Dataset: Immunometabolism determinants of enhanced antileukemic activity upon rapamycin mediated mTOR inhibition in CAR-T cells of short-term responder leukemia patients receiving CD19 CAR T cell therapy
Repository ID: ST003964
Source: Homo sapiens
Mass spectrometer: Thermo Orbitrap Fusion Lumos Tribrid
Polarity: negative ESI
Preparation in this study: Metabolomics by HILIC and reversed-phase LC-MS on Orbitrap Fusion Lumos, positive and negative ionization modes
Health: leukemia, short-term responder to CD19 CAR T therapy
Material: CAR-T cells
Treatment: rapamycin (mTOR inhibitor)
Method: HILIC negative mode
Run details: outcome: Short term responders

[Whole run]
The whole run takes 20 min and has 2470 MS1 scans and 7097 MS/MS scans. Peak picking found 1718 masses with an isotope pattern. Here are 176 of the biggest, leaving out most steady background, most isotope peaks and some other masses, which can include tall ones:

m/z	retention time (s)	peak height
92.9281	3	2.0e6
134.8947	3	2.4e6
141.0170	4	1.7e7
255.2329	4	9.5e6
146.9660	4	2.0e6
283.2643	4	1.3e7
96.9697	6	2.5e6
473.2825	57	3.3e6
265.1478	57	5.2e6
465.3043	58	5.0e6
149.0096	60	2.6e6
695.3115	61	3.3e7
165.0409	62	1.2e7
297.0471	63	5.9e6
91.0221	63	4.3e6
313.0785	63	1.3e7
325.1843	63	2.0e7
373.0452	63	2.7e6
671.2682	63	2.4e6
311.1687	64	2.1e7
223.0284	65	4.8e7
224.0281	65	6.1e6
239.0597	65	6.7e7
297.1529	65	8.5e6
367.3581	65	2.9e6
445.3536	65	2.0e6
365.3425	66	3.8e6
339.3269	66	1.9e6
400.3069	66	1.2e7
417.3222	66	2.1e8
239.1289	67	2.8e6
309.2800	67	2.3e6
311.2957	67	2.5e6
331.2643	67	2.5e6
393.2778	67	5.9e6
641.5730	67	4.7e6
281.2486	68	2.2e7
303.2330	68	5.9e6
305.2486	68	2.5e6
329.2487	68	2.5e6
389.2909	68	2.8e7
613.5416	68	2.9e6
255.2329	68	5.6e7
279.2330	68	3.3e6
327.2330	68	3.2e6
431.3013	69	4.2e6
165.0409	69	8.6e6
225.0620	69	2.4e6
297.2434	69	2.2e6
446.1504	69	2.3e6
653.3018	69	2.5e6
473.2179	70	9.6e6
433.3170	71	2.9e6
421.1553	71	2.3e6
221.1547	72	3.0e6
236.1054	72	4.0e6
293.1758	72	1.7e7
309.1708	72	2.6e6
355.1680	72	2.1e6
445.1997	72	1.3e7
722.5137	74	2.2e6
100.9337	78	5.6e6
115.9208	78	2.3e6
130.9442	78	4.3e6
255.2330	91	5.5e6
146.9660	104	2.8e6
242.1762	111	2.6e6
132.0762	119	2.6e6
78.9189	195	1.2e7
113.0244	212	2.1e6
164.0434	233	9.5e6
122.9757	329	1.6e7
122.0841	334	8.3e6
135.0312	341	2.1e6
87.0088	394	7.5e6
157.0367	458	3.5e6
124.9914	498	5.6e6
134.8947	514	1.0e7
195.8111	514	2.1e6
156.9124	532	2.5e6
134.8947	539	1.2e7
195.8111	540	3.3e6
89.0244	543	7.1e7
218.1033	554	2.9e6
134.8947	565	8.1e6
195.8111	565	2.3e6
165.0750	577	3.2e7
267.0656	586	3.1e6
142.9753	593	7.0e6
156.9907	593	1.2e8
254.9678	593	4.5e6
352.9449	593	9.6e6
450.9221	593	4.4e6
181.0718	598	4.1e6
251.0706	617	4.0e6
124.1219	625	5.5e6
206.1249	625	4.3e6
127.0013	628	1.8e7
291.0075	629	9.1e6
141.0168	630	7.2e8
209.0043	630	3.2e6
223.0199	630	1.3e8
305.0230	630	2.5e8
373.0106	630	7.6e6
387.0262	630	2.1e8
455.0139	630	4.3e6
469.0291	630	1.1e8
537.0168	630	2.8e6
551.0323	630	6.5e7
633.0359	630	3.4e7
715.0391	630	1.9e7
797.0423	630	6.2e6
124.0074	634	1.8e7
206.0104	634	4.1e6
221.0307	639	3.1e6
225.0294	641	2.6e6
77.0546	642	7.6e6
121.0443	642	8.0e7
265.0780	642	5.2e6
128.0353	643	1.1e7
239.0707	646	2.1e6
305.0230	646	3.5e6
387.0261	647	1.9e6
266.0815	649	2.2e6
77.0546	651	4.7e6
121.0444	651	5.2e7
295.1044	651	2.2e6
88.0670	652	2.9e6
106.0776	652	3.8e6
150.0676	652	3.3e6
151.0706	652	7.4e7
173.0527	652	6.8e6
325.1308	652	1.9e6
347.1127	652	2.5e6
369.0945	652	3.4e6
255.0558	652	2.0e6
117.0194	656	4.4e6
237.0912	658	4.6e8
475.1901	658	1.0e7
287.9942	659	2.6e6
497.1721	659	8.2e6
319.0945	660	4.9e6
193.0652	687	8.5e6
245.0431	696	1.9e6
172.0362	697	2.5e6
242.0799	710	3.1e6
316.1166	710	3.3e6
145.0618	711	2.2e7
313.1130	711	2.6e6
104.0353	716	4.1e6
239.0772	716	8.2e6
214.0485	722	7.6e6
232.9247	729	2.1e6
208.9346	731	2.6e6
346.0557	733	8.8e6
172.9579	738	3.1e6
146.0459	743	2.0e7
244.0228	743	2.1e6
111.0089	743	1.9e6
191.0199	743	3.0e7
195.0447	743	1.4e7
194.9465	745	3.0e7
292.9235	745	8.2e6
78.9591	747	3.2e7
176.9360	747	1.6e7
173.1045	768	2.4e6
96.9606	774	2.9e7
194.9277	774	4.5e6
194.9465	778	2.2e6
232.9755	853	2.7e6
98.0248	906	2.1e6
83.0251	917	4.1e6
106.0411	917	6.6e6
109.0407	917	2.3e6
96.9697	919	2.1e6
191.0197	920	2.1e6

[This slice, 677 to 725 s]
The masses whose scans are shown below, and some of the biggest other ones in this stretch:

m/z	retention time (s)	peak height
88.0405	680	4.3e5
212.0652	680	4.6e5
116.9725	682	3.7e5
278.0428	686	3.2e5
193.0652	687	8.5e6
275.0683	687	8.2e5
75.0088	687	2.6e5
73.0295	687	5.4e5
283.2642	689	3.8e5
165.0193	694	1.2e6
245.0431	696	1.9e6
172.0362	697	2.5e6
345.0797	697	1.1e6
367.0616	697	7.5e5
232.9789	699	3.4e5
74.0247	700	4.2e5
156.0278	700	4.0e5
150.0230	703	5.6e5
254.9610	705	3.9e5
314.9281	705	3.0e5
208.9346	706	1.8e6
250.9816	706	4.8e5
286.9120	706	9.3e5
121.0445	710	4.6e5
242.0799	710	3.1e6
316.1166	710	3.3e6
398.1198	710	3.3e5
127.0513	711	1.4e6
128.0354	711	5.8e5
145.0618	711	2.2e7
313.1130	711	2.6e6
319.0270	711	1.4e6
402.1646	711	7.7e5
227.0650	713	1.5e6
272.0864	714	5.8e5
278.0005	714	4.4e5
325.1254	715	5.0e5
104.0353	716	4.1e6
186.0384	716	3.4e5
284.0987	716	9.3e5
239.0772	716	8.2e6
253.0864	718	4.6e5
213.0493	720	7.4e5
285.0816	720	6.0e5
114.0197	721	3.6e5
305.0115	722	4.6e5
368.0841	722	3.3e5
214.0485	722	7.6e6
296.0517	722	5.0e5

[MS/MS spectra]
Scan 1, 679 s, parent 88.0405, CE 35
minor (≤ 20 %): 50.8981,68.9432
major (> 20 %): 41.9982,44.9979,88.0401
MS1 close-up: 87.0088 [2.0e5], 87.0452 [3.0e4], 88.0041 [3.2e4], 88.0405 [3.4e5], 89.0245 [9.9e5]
Composition C3H6NO2-; not identified further. Confidence 1.00.
Annotated peaks:
  88.0401: precursor
  44.9979: CHO2- (C2H5N lost)
  41.9982: CNO- (C2H6O lost)
Candidates for C3H7NO2 [M-H]-, with the chance of each:
  Alanine, CC(N)C(=O)O: 0.14
  Lactamide, CC(O)C(N)=O: 0.03
  none of these: 0.83

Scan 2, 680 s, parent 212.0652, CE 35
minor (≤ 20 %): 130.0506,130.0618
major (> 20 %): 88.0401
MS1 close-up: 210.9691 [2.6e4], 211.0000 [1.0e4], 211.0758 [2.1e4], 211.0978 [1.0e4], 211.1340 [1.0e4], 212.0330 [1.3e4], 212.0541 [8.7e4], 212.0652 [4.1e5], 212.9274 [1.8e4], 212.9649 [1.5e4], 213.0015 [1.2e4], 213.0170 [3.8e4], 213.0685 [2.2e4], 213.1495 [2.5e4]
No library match. Formula: undetermined. By mass alone: 130.0506 C5H8NO3-, 88.0401 C3H6NO2-.

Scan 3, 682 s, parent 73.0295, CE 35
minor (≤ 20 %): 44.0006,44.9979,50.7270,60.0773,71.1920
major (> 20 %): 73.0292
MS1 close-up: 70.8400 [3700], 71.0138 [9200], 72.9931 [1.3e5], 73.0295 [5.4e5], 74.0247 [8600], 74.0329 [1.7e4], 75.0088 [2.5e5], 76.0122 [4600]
Composition C3H5O2-; not identified further.

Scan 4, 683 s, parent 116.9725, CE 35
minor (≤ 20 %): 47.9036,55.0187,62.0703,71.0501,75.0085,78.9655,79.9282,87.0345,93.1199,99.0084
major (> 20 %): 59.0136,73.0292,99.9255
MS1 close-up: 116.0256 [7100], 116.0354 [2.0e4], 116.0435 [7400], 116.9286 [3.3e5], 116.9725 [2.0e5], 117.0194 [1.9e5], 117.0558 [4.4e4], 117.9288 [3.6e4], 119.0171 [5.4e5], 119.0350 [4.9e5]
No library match. Formula: undetermined. The spectrum may be mixed.

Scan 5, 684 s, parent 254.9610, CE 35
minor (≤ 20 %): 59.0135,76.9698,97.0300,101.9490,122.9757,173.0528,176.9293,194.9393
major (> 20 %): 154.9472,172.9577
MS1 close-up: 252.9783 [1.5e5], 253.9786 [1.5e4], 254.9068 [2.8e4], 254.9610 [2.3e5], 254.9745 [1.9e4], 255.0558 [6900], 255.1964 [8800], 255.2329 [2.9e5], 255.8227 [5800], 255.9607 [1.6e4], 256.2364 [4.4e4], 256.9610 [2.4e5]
Likely inorganic or metal-containing ion. Confidence 0.80. The spectrum may be mixed.

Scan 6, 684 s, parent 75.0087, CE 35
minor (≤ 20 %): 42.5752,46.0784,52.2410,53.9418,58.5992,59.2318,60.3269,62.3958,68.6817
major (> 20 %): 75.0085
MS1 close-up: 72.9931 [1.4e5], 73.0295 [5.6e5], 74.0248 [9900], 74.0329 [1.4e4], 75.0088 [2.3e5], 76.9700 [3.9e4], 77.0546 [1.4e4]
Composition C2H3O3-; not identified further. This scan alone may not settle the call.

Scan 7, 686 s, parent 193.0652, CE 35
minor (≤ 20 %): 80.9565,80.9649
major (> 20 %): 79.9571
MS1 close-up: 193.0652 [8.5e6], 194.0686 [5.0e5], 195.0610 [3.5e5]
C6H13N2O3S-; most likely C6H14N2O3S as [M-H]-. No structure assigned. Confidence 0.88.

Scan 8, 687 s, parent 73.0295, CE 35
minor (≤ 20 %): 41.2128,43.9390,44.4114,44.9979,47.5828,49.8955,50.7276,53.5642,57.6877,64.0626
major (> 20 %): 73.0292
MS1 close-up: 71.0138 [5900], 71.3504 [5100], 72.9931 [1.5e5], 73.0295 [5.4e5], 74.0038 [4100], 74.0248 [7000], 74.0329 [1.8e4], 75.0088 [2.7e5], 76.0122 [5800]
Composition C3H5O2-; not identified further.

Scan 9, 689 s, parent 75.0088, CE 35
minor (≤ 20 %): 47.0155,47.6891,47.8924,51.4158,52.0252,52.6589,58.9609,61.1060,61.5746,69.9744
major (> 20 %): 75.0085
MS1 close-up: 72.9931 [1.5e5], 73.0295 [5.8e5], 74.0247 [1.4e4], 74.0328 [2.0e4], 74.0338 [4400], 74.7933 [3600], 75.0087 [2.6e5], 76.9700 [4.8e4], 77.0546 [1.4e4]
Composition C2H3O3-; not identified further.

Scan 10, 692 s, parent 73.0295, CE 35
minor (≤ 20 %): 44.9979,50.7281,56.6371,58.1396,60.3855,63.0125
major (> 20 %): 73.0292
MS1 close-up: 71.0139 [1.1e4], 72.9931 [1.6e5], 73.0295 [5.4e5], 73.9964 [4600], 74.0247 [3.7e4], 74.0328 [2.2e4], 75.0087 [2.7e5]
Composition C3H5O2-; not identified further. This scan alone may not settle the call.

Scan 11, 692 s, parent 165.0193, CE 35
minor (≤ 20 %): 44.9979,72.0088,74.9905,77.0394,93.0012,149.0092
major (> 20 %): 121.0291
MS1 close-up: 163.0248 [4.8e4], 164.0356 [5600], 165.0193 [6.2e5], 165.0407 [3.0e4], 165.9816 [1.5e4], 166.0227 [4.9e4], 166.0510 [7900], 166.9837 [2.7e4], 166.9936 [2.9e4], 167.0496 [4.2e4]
C8H5O4-; most likely C8H6O4 as [M-H]-. No structure assigned. Confidence 1.00. Likely class: Benzene and substituted derivatives.
Annotated peaks:
  121.0291: C7H5O2- (CO2 lost)
  77.0394: C6H5- (C2O4 lost)
Candidates for C8H6O4 [M-H]-, with the chance of each:
  Terephthalic acid, O=C(O)c1ccc(C(=O)O)cc1: 0.14
  none of these: 0.86

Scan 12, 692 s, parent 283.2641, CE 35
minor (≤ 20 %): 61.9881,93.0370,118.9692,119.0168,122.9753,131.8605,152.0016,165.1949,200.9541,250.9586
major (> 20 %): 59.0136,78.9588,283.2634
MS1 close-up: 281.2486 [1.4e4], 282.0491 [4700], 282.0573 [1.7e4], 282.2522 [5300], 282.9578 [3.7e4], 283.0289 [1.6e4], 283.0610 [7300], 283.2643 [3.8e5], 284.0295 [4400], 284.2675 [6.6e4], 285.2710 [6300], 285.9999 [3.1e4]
Composition C18H35O2-; not identified further.

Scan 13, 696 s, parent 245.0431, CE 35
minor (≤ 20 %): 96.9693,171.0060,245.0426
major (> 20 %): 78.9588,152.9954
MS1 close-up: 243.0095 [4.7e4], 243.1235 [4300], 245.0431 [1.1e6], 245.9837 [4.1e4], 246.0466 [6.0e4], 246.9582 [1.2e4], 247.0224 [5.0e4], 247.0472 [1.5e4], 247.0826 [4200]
Composition C6H14O8P-; not identified further. Confidence 1.00.
Annotated peaks:
  245.0426: precursor
  171.0060: C3H8O6P- (C3H6O2 lost)
  152.9954: C3H6O5P- (C3H8O3 lost)
  96.9693: H2O4P-
  78.9588: O3P-

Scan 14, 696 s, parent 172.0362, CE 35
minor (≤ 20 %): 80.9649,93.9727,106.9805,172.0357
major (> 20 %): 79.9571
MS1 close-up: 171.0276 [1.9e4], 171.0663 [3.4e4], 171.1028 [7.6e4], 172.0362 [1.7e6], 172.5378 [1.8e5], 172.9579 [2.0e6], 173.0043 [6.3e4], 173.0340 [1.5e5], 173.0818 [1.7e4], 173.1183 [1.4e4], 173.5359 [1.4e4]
Likely multiply charged ion. This ion alone may not settle the call. Confidence 0.90.

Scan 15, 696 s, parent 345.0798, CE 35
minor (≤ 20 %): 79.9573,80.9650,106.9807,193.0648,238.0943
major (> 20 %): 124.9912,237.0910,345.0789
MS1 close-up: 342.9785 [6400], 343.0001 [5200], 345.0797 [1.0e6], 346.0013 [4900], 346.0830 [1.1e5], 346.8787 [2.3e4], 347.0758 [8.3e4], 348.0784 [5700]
Tentatively O=S(=O)(O)CCOS(=O)(=O)CCN1CCN(CCO)CC1 or a related isomer (C10H22N2O7S2, [M-H]-). Confidence 0.51.
Annotated peaks:
  345.0789: precursor
  237.0910: C8H17N2O4S-
  193.0648: C6H13N2O3S-
  124.9912: C2H5O4S-
  106.9807: C2H3O3S-
Candidates for C10H22N2O7S2 [M-H]-, with the chance of each:
  O=S(=O)(O)CCOS(=O)(=O)CCN1CCN(CCO)CC1: 0.40
  none of these: 0.60

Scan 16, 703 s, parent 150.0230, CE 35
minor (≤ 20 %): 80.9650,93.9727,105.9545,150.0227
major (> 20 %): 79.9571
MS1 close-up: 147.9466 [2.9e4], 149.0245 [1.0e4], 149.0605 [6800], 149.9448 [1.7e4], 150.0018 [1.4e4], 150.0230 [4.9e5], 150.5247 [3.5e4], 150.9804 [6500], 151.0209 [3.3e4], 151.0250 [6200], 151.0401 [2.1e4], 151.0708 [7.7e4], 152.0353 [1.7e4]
C4H8NO3S-; most likely C4H9NO3S as [M-H]-. No structure assigned. Confidence 0.98. Likely class: Organic sulfonic acids and derivatives.
Annotated peaks:
  150.0227: precursor
  80.9650: HO3S- (C4H7N lost)
Candidates for C4H9NO3S [M-H]-, with the chance of each:
  2-(aziridin-1-yl)ethanesulfonic acid, O=S(=O)(O)CCN1CC1: 0.41
  2-(ethenylamino)ethanesulfonic acid, C=CNCCS(=O)(=O)O: 0.21
  none of these: 0.38

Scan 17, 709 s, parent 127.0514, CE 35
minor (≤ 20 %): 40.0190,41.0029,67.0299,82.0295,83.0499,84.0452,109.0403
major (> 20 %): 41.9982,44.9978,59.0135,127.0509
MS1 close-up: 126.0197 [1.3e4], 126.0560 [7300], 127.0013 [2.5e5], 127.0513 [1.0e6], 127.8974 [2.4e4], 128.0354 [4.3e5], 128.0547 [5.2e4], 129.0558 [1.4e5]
Composition C5H7N2O2-; not identified further. Confidence 0.99.
Annotated peaks:
  127.0509: precursor
  109.0403: C5H5N2O- (H2O lost)
  82.0295: C4H4NO- (CH3NO lost)
  59.0135: C2H3O2- (C3H4N2 lost)
  44.9978: CHO2- (C4H6N2 lost)
  41.9982: CNO- (C4H7NO lost)
  41.0029: C2HO- (C3H6N2O lost)

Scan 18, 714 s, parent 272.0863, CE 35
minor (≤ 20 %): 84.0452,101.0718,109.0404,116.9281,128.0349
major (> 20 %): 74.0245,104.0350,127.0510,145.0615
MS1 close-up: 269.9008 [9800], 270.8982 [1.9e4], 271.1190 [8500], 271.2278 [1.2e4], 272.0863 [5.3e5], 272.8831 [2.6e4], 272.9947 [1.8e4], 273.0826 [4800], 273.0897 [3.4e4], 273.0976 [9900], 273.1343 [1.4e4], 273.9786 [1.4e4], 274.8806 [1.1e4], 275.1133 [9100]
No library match. Formula: undetermined. By mass alone: 145.0615 C5H9N2O3-, 128.0349 C5H6NO3-, 127.0510 C5H7N2O2-, 109.0404 C5H5N2O-, 104.0350 C3H6NO3-, 74.0245 C2H4NO2-. Possible markers: 74.0245 (glycinate).

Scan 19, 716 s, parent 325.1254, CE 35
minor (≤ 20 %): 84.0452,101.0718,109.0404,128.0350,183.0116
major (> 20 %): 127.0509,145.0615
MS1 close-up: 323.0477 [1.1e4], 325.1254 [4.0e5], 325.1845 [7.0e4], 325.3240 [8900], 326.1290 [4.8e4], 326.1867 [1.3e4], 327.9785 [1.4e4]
Level 4: C11H21N2O9-.
Annotated peaks:
  145.0615: C5H9N2O3-
  128.0350: C5H6NO3-
  127.0509: C5H7N2O2-
  109.0404: C5H5N2O-

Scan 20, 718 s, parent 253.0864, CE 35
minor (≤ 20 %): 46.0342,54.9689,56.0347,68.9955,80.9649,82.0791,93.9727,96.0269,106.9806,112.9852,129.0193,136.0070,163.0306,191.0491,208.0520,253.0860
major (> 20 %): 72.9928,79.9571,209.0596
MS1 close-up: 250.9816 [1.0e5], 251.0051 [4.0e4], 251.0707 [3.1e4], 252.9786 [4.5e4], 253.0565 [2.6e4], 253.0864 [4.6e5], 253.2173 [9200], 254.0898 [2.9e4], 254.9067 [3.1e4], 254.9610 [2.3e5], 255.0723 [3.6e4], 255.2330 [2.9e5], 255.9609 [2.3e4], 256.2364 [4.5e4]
C8H17N2O5S-; most likely C8H18N2O5S as [M-H]-. No structure assigned. Confidence 0.97. Likely class: Diazinanes.
Annotated peaks:
  253.0860: precursor
  209.0596: C6H13N2O4S- (C2H4O lost)
  191.0491: C6H11N2O3S- (C2H6O2 lost)
  136.0070: C3H6NO3S-
  106.9806: C2H3O3S-
  80.9649: HO3S-
  72.9928: C2HO3-
Candidates for C8H18N2O5S [M-H]-, with the chance of each:
  O=S(=O)(O)CCN1CC[N+]([O-])(CCO)CC1 (in silico): 0.13
  none of these: 0.87

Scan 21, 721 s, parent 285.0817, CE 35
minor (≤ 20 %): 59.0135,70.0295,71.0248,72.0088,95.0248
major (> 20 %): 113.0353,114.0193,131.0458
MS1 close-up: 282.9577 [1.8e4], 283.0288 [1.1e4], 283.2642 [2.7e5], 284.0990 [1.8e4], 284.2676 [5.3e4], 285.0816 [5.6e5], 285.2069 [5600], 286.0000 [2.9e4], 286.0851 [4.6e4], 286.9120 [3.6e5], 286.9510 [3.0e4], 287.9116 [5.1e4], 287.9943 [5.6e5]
Ion formula probably C10H13N4O6-. Confidence 0.76.
Annotated peaks:
  131.0458: C4H7N2O3-
  114.0193: C4H4NO3-
  113.0353: C4H5N2O2-
  95.0248: C4H3N2O-
  70.0295: C3H4NO-

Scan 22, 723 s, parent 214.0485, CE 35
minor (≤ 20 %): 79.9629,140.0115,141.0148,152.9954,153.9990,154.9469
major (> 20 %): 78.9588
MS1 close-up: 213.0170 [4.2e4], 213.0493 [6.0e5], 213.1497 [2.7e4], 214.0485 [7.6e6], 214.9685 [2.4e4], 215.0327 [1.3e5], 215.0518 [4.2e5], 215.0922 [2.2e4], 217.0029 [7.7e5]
Composition C5H13NO6P-; not identified further. Confidence 1.00. Likely class: Glycerophospholipids.
Annotated peaks:
  140.0115: C2H7NO4P- (C3H6O2 lost)
  78.9588: O3P-

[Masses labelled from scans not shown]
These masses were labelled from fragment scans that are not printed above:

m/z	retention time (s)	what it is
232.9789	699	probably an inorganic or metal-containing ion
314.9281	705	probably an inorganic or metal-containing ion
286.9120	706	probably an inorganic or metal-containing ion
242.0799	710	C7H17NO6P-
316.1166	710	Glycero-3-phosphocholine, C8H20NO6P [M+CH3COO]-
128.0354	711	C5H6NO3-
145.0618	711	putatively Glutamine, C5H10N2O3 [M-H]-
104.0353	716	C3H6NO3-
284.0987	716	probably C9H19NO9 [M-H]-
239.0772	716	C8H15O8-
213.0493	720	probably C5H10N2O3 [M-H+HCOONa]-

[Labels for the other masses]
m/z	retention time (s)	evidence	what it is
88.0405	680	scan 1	C3H6NO2-
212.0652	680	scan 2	unassigned
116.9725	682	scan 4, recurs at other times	unassigned (perhaps background, or a peak's tail)
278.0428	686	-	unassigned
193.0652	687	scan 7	probably C6H14N2O3S [M-H]-
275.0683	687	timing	probably [M-H+CH3COONa]- of the molecule that gives 193.0652 (C6H14N2O3S)
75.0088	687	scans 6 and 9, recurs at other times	probably C2H3O3- (perhaps background, or a peak's tail)
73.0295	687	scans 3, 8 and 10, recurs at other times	probably C3H5O2- (perhaps background, or a peak's tail)
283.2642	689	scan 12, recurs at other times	probably C18H35O2- (perhaps background, or a peak's tail)
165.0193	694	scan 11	probably C8H6O4 [M-H]-
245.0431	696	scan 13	C6H14O8P-
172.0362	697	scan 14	probably a multiply charged ion
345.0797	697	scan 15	tentatively O=S(=O)(O)CCOS(=O)(=O)CCN1CCN(CCO)CC1 or an isomer, C10H22N2O7S2 [M-H]-, usually a lab contaminant
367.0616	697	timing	probably [M+Na-2H]- of the molecule that gives 345.0797 (tentatively O=S(=O)(O)CCOS(=O)(=O)CCN1CCN(CCO)CC1 or an isomer), usually a lab contaminant
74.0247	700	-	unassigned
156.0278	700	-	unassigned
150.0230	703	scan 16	probably C4H9NO3S [M-H]-
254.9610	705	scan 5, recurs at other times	probably an inorganic or metal-containing ion (perhaps background, or a peak's tail)
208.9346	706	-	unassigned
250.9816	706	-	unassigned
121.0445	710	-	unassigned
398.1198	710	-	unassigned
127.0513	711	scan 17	C5H7N2O2-
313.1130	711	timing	probably [2M+Na-2H]- of the molecule that gives 145.0618 (putatively Glutamine)
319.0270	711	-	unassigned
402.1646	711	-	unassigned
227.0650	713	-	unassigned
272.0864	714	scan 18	unassigned
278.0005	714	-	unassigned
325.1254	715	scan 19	C11H21N2O9-
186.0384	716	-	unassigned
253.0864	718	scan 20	probably C8H18N2O5S [M-H]-
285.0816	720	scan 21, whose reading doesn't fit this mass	unassigned
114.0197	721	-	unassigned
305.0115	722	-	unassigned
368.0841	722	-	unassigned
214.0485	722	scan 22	C5H13NO6P-
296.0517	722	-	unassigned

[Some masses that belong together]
- At 687 s, 2 masses probably come from one molecule, C6H14N2O3S: 193.0652 [M-H]- and 275.0683 [M-H+CH3COONa]-.
- At 697 s, 2 masses probably come from one molecule, tentatively O=S(=O)(O)CCOS(=O)(=O)CCN1CCN(CCO)CC1 or an isomer (C10H22N2O7S2), usually a lab contaminant: 345.0797 [M-H]- and 367.0616 [M+Na-2H]-.
- At 711 s, 2 masses probably come from one molecule, putatively Glutamine (C5H10N2O3): 145.0618 [M-H]- and 313.1130 [2M+Na-2H]-.